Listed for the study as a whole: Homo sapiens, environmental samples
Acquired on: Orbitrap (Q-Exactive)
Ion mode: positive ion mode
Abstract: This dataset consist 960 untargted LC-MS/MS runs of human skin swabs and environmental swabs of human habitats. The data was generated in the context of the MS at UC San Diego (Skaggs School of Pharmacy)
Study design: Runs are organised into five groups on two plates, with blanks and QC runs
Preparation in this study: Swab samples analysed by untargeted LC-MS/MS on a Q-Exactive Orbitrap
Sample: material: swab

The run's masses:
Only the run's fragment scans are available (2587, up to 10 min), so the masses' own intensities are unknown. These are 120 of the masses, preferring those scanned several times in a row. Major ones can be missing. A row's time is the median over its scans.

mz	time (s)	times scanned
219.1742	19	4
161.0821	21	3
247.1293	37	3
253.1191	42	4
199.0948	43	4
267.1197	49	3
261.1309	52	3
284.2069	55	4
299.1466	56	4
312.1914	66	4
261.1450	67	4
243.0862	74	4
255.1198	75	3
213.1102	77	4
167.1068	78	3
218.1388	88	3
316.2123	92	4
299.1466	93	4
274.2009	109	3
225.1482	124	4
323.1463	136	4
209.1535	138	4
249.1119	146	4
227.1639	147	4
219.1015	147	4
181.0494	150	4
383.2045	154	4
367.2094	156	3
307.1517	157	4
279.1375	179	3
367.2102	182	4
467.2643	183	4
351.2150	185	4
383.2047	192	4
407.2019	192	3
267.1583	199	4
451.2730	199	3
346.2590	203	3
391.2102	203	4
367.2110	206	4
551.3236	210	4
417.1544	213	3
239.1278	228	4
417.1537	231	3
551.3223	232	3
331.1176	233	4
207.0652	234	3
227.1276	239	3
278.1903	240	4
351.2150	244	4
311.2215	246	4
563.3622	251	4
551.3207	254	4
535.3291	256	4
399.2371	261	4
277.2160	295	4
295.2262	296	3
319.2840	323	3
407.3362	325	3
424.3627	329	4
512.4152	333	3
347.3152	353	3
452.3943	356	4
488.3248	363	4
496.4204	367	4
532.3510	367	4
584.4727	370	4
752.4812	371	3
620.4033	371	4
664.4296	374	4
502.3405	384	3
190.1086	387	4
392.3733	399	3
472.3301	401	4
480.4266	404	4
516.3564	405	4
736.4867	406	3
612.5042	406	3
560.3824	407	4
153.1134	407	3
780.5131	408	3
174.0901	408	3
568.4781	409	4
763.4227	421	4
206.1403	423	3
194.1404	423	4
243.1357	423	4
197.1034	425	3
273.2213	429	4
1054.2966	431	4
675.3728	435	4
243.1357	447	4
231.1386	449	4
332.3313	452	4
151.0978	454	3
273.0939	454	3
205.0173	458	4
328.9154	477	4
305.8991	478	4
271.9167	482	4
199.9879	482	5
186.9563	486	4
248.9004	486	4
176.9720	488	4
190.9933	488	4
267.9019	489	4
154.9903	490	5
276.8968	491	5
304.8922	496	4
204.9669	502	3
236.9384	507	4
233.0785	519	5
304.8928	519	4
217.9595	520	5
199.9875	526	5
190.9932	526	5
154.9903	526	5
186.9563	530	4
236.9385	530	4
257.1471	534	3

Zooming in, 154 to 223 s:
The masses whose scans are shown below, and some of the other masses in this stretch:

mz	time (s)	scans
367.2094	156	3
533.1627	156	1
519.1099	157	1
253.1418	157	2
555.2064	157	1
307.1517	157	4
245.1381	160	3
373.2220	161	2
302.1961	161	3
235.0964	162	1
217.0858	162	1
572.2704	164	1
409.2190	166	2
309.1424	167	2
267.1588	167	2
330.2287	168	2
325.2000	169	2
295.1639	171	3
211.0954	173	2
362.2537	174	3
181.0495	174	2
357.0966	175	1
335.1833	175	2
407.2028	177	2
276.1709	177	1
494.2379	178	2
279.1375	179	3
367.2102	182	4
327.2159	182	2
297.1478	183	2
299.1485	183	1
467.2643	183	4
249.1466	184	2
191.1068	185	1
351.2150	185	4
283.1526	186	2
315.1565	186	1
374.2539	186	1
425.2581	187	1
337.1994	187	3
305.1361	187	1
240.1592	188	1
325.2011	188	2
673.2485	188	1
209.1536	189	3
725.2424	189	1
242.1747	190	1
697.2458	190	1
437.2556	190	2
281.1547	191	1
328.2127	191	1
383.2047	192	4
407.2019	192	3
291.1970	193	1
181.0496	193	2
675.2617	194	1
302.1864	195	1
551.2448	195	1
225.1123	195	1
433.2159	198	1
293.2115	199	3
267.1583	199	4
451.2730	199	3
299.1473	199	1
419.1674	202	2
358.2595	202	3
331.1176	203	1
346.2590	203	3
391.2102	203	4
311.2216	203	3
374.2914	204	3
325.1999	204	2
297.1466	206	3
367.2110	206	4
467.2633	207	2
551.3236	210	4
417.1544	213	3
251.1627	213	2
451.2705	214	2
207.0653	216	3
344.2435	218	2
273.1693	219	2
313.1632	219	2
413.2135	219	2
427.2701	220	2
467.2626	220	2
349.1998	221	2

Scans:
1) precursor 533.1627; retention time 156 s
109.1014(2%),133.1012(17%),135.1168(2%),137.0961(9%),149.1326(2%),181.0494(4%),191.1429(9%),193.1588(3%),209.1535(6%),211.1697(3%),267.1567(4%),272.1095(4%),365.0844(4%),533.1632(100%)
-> C24H30NaO12+; most likely C24H30O12 as [M+Na]+. No structure assigned. Confidence 0.95. Class: Tannins.
Assigned peaks:
- 109.1014: C8H13+
- 133.1012: C10H13+
- 135.1168: C10H15+
- 137.0961: C9H13O+
- 149.1326: C11H17+
- 181.0494: C9H9O4+
- 191.1429: C13H19O+
- 193.1588: C13H21O+
- 209.1535: C13H21O2+
- 211.1697: C13H23O2+
- 267.1567: C13H24NaO4+
- 365.0844: C15H18NaO9+
- 533.1632: C24H30NaO12+ precursor

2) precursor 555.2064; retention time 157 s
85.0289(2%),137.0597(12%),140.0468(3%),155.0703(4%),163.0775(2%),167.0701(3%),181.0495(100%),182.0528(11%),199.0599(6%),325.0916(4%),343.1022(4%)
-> C26H35O13+; most likely C26H34O13 as [M+H]+. No structure assigned. Confidence 0.99. Class: Tannins.
Assigned peaks:
- 137.0597: C8H9O2+
- 181.0495: C9H9O4+
- 199.0599: C9H11O5+
- 343.1022: C15H19O9+
Ranked candidates for C26H34O13 [M+H]+:
- 12% COc1cc(C(=O)OCC2OC(Oc3c(OC)cc(CCCO)cc3OC)C(O)C(O)C2O)cc(OC)c1O (in silico)
- 88% not listed

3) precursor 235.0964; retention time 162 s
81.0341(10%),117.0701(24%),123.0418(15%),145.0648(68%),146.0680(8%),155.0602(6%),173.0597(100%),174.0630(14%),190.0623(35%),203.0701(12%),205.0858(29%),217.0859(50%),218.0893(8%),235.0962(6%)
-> Composition C13H15O4+; not identified further. Confidence 1.00.
Assigned peaks:
- 81.0341: C5H5O+
- 117.0701: C9H9+
- 145.0648: C10H9O+ (loss of C3H6O3)
- 173.0597: C11H9O2+ (loss of C2H6O2)
- 190.0623: C11H10O3+•
- 203.0701: C12H11O3+ (loss of CH4O)
- 205.0858: C12H13O3+ (loss of CH2O)
- 217.0859: C13H13O3+ (loss of H2O)
- 235.0962: C13H15O4+ precursor

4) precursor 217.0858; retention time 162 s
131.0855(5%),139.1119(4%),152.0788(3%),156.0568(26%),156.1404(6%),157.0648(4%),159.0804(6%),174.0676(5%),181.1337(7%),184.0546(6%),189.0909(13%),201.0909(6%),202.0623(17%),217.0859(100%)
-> Composition C13H13O3+; not identified further. Confidence 1.00.
Assigned peaks:
- 131.0855: C10H11+ (loss of C3H2O3)
- 156.0568: C11H8O+•
- 157.0648: C11H9O+ (loss of C2H4O2)
- 159.0804: C11H11O+ (loss of C2H2O2)
- 174.0676: C11H10O2+•
- 189.0909: C12H13O2+ (loss of CO)
- 202.0623: C12H10O3+•
- 217.0859: C13H13O3+ precursor

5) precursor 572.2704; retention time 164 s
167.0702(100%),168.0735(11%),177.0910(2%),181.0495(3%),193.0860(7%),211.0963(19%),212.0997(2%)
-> C27H42NO12+; most likely C27H38O12 as [M+NH4]+. No structure assigned. Confidence 0.99. Class: Lignan glycosides.
Assigned peaks:
- 167.0702: C9H11O3+
- 193.0860: C11H13O3+
- 211.0963: C11H15O4+

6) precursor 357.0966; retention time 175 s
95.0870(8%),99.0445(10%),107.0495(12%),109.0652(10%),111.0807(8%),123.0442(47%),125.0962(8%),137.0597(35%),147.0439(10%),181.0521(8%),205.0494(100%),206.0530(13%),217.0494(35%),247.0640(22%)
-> C19H17O7+; most likely C19H16O7 as [M+H]+. No structure assigned. Confidence 0.98. Class: Flavonoids.
Assigned peaks:
- 99.0445: C5H7O2+
- 107.0495: C7H7O+
- 109.0652: C7H9O+
- 111.0807: C7H11O+
- 123.0442: C7H7O2+
- 137.0597: C8H9O2+
- 147.0439: C9H7O2+
- 205.0494: C11H9O4+
- 217.0494: C12H9O4+

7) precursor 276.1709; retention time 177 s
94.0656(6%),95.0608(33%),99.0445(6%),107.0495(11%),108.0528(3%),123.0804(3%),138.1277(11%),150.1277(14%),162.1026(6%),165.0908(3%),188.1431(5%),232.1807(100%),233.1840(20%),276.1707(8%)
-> Composition C15H22N3O2+; not identified further. Confidence 0.95.
Assigned peaks:
- 94.0656: C6H8N+
- 95.0608: C5H7N2+
- 99.0445: C5H7O2+
- 107.0495: C7H7O+
- 138.1277: C9H16N+
- 150.1277: C10H16N+
- 162.1026: C9H12N3+
- 188.1431: C13H18N+ (loss of C2H4N2O2)
- 232.1807: C14H22N3+ (loss of CO2)
- 276.1707: C15H22N3O2+ precursor
Ranked candidates for C15H21N3O2 [M+H]+:
- 12% CCCCCc1cccn1C(Cc1cnc[nH]1)C(=O)O (in silico)
- 88% not listed

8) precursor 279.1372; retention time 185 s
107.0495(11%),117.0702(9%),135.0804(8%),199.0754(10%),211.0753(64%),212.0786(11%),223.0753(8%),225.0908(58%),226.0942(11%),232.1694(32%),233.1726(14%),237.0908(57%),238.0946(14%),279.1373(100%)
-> [M+H]+ of C19H18O2; a weak lead is Oc1ccc2cc1Oc1ccc(cc1)CCC=CC=CC2 or something close to it. Confidence 0.51.
Assigned peaks:
- 107.0495: C7H7O+
- 117.0702: C9H9+
- 135.0804: C9H11O+
- 199.0754: C13H11O2+ (loss of C6H8)
- 211.0753: C14H11O2+ (loss of C5H8)
- 223.0753: C15H11O2+ (loss of C4H8)
- 225.0908: C15H13O2+ (loss of C4H6)
- 237.0908: C16H13O2+ (loss of C3H6)
- 279.1373: C19H19O2+ precursor
Ranked candidates for C19H18O2 [M+H]+:
- 41% Oc1ccc2cc1Oc1ccc(cc1)CCC=CC=CC2
- 3% Oc1ccc2cc1-c1cc(ccc1O)CCC=CC=CC2
- 56% not listed

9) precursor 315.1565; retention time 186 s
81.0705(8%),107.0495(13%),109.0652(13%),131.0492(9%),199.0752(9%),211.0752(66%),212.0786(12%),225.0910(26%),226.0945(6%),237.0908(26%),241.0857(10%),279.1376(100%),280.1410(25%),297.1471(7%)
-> Composition C17H24NaO4+; not identified further. This ion alone may not settle the call.

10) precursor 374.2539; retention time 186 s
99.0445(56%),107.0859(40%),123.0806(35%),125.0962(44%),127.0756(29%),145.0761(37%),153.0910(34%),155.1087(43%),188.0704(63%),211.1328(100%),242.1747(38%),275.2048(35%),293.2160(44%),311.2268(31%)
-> Composition C19H36NO6+; not identified further. Confidence 0.93.
Assigned peaks:
- 99.0445: C5H7O2+
- 107.0859: C8H11+
- 123.0806: C8H11O+
- 127.0756: C7H11O2+
- 153.0910: C9H13O2+
- 188.0704: C11H10NO2+
- 211.1328: C12H19O3+
- 242.1747: C13H24NO3+

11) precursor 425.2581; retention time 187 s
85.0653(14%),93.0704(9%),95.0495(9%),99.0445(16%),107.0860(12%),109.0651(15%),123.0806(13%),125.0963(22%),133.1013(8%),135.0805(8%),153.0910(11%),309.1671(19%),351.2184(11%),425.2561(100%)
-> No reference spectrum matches. Formula candidates: C21H37N4O3S+ 0.17. Low-mass fragments fit 135.0805 C9H11O+, 133.1013 C10H13+, 123.0806 C8H11O+, 109.0651 C7H9O+, 107.0860 C8H11+, 99.0445 C5H7O2+, 95.0495 C6H7O+, 93.0704 C7H9+, 85.0653 C5H9O+.

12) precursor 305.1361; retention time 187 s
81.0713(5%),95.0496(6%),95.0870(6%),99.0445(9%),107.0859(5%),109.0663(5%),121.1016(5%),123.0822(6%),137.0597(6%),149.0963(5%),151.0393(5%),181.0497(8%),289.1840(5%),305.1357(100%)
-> Composition C15H22NaO5+; not identified further. A better scan would help confirm this.

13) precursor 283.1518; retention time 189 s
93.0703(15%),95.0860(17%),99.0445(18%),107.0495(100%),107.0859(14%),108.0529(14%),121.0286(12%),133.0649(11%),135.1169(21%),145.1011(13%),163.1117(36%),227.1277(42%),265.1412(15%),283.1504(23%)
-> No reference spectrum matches. Formula candidates: C13H24NaO5+ 0.33. Losses from the precursor: H2O to 265.1412. Low-mass fragments fit 145.1011 C11H13+, 107.0859 C8H11+, 99.0445 C5H7O2+, 95.0860 C7H11+, 93.0703 C7H9+.

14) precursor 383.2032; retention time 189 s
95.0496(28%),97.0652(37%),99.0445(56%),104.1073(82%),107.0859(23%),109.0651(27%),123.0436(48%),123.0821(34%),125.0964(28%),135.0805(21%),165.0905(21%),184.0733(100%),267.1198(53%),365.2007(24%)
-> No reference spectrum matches. No confident formula. Low-mass fragments fit 135.0805 C9H11O+, 109.0651 C7H9O+, 107.0859 C8H11+, 104.1073 C5H14NO+, 99.0445 C5H7O2+, 97.0652 C6H9O+, 95.0496 C6H7O+.

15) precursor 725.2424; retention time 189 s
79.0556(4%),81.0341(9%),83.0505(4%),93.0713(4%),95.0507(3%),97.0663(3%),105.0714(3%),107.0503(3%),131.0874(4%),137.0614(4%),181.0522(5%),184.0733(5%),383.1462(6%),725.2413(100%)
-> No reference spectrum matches. No confident formula. Low-mass fragments fit 81.0341 C5H5O+.

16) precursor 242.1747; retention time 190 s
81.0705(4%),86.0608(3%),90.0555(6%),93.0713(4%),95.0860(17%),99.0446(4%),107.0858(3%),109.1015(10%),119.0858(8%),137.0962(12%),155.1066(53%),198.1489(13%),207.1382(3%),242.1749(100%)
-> Composition C13H24NO3+; not identified further. Confidence 0.99.
Assigned peaks:
- 81.0705: C6H9+
- 86.0608: C4H8NO+
- 90.0555: C3H8NO2+
- 95.0860: C7H11+
- 99.0446: C5H7O2+
- 107.0858: C8H11+
- 109.1015: C8H13+
- 119.0858: C9H11+
- 137.0962: C9H13O+
- 155.1066: C9H15O2+ (loss of C4H9NO)
- 198.1489: C11H20NO2+ (loss of C2H4O)
- 207.1382: C13H19O2+ (loss of H2O + NH3)
- 242.1749: C13H24NO3+ precursor

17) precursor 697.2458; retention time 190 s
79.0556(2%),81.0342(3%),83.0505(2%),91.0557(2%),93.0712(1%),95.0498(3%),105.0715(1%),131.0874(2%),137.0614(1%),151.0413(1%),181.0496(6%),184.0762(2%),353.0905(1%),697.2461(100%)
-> Composition C34H42NaO14+; not identified further. This ion alone may not settle the call.

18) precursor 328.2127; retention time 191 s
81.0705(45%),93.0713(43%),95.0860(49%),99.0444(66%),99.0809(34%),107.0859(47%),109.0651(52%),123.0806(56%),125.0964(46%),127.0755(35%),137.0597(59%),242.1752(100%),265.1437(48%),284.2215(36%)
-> Tentative composition C17H30NO5+. This ion alone may not settle the call. Confidence 0.78.
Assigned peaks:
- 81.0705: C6H9+
- 95.0860: C7H11+
- 99.0444: C5H7O2+
- 99.0809: C6H11O+
- 107.0859: C8H11+
- 109.0651: C7H9O+
- 123.0806: C8H11O+
- 127.0755: C7H11O2+
- 137.0597: C8H9O2+
- 242.1752: C13H24NO3+ (loss of C4H6O2)
- 265.1437: C15H21O4+
- 284.2215: C16H30NO3+ (loss of CO2)

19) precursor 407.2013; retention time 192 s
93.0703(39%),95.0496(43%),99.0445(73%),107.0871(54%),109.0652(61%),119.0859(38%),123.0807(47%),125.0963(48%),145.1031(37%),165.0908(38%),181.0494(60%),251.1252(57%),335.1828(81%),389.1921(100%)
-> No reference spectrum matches. No confident formula. Losses from the precursor: H2O to 389.1921. Low-mass fragments fit 123.0807 C8H11O+, 119.0859 C9H11+, 109.0652 C7H9O+, 99.0445 C5H7O2+, 95.0496 C6H7O+, 93.0703 C7H9+.

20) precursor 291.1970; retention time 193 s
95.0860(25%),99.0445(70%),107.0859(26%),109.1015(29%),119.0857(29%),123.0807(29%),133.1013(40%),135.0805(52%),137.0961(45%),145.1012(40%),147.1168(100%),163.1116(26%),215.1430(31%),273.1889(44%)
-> C18H27O3+; most likely C18H26O3 as [M+H]+. No structure assigned. Confidence 0.80.
Assigned peaks:
- 95.0860: C7H11+
- 99.0445: C5H7O2+
- 107.0859: C8H11+
- 109.1015: C8H13+
- 119.0857: C9H11+
- 123.0807: C8H11O+
- 133.1013: C10H13+
- 135.0805: C9H11O+
- 137.0961: C9H13O+
- 145.1012: C11H13+
- 147.1168: C11H15+
- 163.1116: C11H15O+
- 215.1430: C15H19O+ (loss of C3H8O2)

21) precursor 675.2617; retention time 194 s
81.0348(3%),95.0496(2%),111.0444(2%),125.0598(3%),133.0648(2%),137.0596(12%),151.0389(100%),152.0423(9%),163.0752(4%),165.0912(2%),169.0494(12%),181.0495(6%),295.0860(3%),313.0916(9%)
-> [M+H]+ of C34H42O14; a weak lead is COc1cc(CC(CO)C(CO)Cc2ccc(OC3OC(COC(=O)c4ccc(O)c(OC)c4)C(O)C(O)C3O)c(OC)c2)ccc1O or something close to it. Confidence 0.52.
Assigned peaks:
- 137.0596: C8H9O2+
- 151.0389: C8H7O3+
- 169.0494: C8H9O4+
- 181.0495: C9H9O4+
- 313.0916: C14H17O8+
Ranked candidates for C34H42O14 [M+H]+:
- 41% COc1cc(CC(CO)C(CO)Cc2ccc(OC3OC(COC(=O)c4ccc(O)c(OC)c4)C(O)C(O)C3O)c(OC)c2)ccc1O
- 59% not listed

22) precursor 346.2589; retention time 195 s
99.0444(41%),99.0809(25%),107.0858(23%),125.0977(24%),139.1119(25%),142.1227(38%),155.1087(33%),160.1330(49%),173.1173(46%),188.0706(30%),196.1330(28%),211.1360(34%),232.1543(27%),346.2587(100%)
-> Tentative composition C18H36NO5+. A better scan would help confirm this. Confidence 0.79.
Assigned peaks:
- 99.0444: C5H7O2+
- 99.0809: C6H11O+
- 107.0858: C8H11+
- 139.1119: C9H15O+
- 160.1330: C8H18NO2+
- 173.1173: C9H17O3+
- 232.1543: C11H22NO4+
- 346.2587: C18H36NO5+ precursor

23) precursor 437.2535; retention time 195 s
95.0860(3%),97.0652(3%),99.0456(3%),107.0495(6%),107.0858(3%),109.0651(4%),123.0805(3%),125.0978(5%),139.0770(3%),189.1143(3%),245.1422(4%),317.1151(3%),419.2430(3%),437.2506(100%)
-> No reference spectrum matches. No confident formula. Losses from the precursor: H2O to 419.2430. Low-mass fragments fit 123.0805 C8H11O+, 109.0651 C7H9O+, 107.0858 C8H11+, 107.0495 C7H7O+, 97.0652 C6H9O+, 95.0860 C7H11+.

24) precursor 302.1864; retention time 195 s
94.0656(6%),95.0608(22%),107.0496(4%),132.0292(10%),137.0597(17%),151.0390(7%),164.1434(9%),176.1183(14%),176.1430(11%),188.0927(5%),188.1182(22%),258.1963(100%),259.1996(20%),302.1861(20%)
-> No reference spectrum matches. Formula candidates: C17H24N3O2+ 0.88. Top candidate: [M+H]+ of C17H23N3O2. Assuming C17H24N3O2+: fragments: 258.1963 C16H24N3+, 188.1182 C11H14N3+, 176.1430 C12H18N+, 176.1183 C10H14N3+, 164.1434 C11H18N+, 137.0597 C8H9O2+, 95.0608 C5H7N2+, 94.0656 C6H8N+. Losses from the precursor: CO2 to 258.1963.

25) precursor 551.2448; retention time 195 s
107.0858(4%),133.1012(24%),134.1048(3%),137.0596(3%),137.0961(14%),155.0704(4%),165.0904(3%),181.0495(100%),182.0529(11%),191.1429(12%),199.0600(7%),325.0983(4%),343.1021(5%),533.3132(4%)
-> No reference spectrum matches. No confident formula. Low-mass fragments fit 137.0961 C9H13O+, 133.1012 C10H13+.

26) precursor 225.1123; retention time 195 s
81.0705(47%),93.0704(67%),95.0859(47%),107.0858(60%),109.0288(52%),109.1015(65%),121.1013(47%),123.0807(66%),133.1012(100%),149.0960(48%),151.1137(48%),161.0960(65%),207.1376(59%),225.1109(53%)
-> Composition C12H17O4+; not identified further. Confidence 0.99.
Assigned peaks:
- 81.0705: C6H9+
- 93.0704: C7H9+
- 95.0859: C7H11+
- 107.0858: C8H11+
- 109.0288: C6H5O2+
- 109.1015: C8H13+
- 121.1013: C9H13+
- 123.0807: C8H11O+
- 133.1012: C10H13+ (loss of C2H4O4)
- 149.0960: C10H13O+ (loss of C2H4O3)
- 161.0960: C11H13O+ (loss of CH2O2 + H2O)
- 225.1109: C12H17O4+ precursor

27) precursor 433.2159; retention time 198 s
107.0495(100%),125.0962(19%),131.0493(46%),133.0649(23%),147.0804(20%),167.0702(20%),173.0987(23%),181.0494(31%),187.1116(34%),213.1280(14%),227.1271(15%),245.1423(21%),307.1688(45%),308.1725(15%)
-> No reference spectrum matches. Formula candidates: C23H33N2O4S+ 0.49. Low-mass fragments fit 107.0495 C7H7O+.

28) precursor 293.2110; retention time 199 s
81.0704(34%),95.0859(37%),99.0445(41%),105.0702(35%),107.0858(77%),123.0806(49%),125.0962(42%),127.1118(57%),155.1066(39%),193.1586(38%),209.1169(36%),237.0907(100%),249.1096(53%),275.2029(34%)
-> Composition C18H29O3+; not identified further. Confidence 1.00.
Assigned peaks:
- 81.0704: C6H9+
- 95.0859: C7H11+
- 99.0445: C5H7O2+
- 105.0702: C8H9+
- 107.0858: C8H11+
- 123.0806: C8H11O+
- 127.1118: C8H15O+
- 155.1066: C9H15O2+
- 193.1586: C13H21O+
- 209.1169: C12H17O3+ (loss of C6H12)

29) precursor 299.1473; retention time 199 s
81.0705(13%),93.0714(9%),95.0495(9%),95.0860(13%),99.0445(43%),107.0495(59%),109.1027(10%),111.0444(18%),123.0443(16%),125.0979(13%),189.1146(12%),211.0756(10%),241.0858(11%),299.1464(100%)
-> Tentative composition C13H24NaO6+. This ion alone may not settle the call. Confidence 0.70.
Assigned peaks:
- 81.0705: C6H9+
- 95.0495: C6H7O+
- 95.0860: C7H11+
- 99.0445: C5H7O2+
- 107.0495: C7H7O+
- 111.0444: C6H7O2+
- 123.0443: C7H7O2+
- 299.1464: C13H24NaO6+ precursor

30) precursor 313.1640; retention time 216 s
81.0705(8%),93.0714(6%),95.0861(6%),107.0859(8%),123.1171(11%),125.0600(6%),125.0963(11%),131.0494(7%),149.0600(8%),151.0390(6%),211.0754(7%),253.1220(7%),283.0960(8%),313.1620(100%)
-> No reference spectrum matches. No confident formula. Low-mass fragments fit 125.0600 C7H9O2+, 123.1171 C9H15+, 107.0859 C8H11+, 95.0861 C7H11+, 81.0705 C6H9+.

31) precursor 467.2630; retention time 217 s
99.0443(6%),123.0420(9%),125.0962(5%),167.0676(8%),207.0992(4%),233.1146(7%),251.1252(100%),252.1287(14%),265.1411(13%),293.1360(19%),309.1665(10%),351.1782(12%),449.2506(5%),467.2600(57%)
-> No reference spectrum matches. Formula candidates: C23H40NaO8+ 0.19. Low-mass fragments fit 99.0443 C5H7O2+.

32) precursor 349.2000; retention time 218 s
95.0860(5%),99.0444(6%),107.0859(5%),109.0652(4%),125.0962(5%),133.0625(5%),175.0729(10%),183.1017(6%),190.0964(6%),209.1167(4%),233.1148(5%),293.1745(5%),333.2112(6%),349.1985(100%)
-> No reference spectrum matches. No confident formula. Low-mass fragments fit 109.0652 C7H9O+, 107.0859 C8H11+, 99.0444 C5H7O2+, 95.0860 C7H11+.

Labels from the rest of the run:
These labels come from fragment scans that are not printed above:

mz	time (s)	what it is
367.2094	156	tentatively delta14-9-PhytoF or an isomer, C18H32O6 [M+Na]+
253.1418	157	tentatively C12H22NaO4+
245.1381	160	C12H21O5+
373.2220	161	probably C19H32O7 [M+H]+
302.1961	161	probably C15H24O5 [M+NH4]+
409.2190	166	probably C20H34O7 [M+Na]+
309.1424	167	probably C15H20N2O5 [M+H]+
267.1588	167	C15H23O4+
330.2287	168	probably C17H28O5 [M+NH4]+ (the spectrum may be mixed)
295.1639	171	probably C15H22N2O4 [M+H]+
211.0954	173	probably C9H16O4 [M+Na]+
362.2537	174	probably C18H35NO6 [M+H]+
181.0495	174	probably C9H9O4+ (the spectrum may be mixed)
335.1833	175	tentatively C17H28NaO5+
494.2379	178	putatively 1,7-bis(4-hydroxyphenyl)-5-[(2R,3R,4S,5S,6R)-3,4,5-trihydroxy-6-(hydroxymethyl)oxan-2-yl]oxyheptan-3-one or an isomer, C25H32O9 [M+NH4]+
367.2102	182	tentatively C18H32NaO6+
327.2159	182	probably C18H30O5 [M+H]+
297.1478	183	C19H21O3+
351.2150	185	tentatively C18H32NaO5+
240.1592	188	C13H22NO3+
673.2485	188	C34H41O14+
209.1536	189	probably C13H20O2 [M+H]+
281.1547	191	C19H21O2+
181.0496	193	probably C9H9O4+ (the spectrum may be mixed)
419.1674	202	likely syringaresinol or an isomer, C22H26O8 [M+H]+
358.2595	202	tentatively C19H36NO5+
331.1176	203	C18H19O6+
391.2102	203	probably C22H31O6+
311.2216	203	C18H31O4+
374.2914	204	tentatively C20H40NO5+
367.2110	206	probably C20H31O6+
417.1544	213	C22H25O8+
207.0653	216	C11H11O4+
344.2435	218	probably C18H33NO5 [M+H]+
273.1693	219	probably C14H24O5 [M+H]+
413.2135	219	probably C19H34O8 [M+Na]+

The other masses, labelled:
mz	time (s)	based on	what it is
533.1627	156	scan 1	probably C24H30O12 [M+Na]+
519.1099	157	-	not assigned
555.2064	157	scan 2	probably C26H34O13 [M+H]+
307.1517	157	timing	probably [M+Na]+ of the molecule that gives 302.1961 (C15H24O5)
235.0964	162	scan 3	C13H15O4+
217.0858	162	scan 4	C13H13O3+
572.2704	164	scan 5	probably C27H38O12 [M+NH4]+
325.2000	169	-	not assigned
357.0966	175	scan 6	probably C19H16O7 [M+H]+
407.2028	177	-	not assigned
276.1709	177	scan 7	C15H22N3O2+
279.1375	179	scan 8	tentatively Oc1ccc2cc1Oc1ccc(cc1)CCC=CC=CC2 or an isomer, C19H18O2 [M+H]+
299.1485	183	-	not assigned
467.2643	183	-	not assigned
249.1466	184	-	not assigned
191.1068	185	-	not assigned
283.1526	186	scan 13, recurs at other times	not assigned (perhaps background, or a peak's tail)
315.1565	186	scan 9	probably C17H24NaO4+
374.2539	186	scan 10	C19H36NO6+
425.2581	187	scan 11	not assigned
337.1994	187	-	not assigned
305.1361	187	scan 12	probably C15H22NaO5+
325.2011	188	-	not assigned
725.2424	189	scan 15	not assigned
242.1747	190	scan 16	C13H24NO3+
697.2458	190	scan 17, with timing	probably [M+Na]+ of the molecule that gives 675.2617 (C34H42O14)
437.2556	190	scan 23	not assigned
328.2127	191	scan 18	tentatively C17H30NO5+
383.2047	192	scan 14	not assigned
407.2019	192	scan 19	not assigned
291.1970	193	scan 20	probably C18H26O3 [M+H]+
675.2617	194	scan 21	tentatively COc1cc(CC(CO)C(CO)Cc2ccc(OC3OC(COC(=O)c4ccc(O)c(OC)c4)C(O)C(O)C3O)c(OC)c2)ccc1O or an isomer, C34H42O14 [M+H]+
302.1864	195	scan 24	not assigned
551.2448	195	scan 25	not assigned
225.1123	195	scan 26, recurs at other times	C12H17O4+ (perhaps background, or a peak's tail)
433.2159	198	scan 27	not assigned
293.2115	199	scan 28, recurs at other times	C18H29O3+ (perhaps background, or a peak's tail)
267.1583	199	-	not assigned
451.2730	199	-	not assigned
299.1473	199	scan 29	tentatively C13H24NaO6+
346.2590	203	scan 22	tentatively C18H36NO5+
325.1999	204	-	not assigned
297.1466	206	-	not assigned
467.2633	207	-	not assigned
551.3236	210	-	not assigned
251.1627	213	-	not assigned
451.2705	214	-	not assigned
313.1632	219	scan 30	not assigned
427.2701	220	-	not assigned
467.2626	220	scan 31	not assigned
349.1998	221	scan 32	not assigned

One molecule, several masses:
- At 161 s, 2 masses probably come from one molecule, C15H24O5: 302.1961 [M+NH4]+ and 307.1517 [M+Na]+.
- At 194 s, 2 masses probably come from one molecule, tentatively COc1cc(CC(CO)C(CO)Cc2ccc(OC3OC(COC(=O)c4ccc(O)c(OC)c4)C(O)C(O)C3O)c(OC)c2)ccc1O or an isomer (C34H42O14): 675.2617 [M+H]+ and 697.2458 [M+Na]+.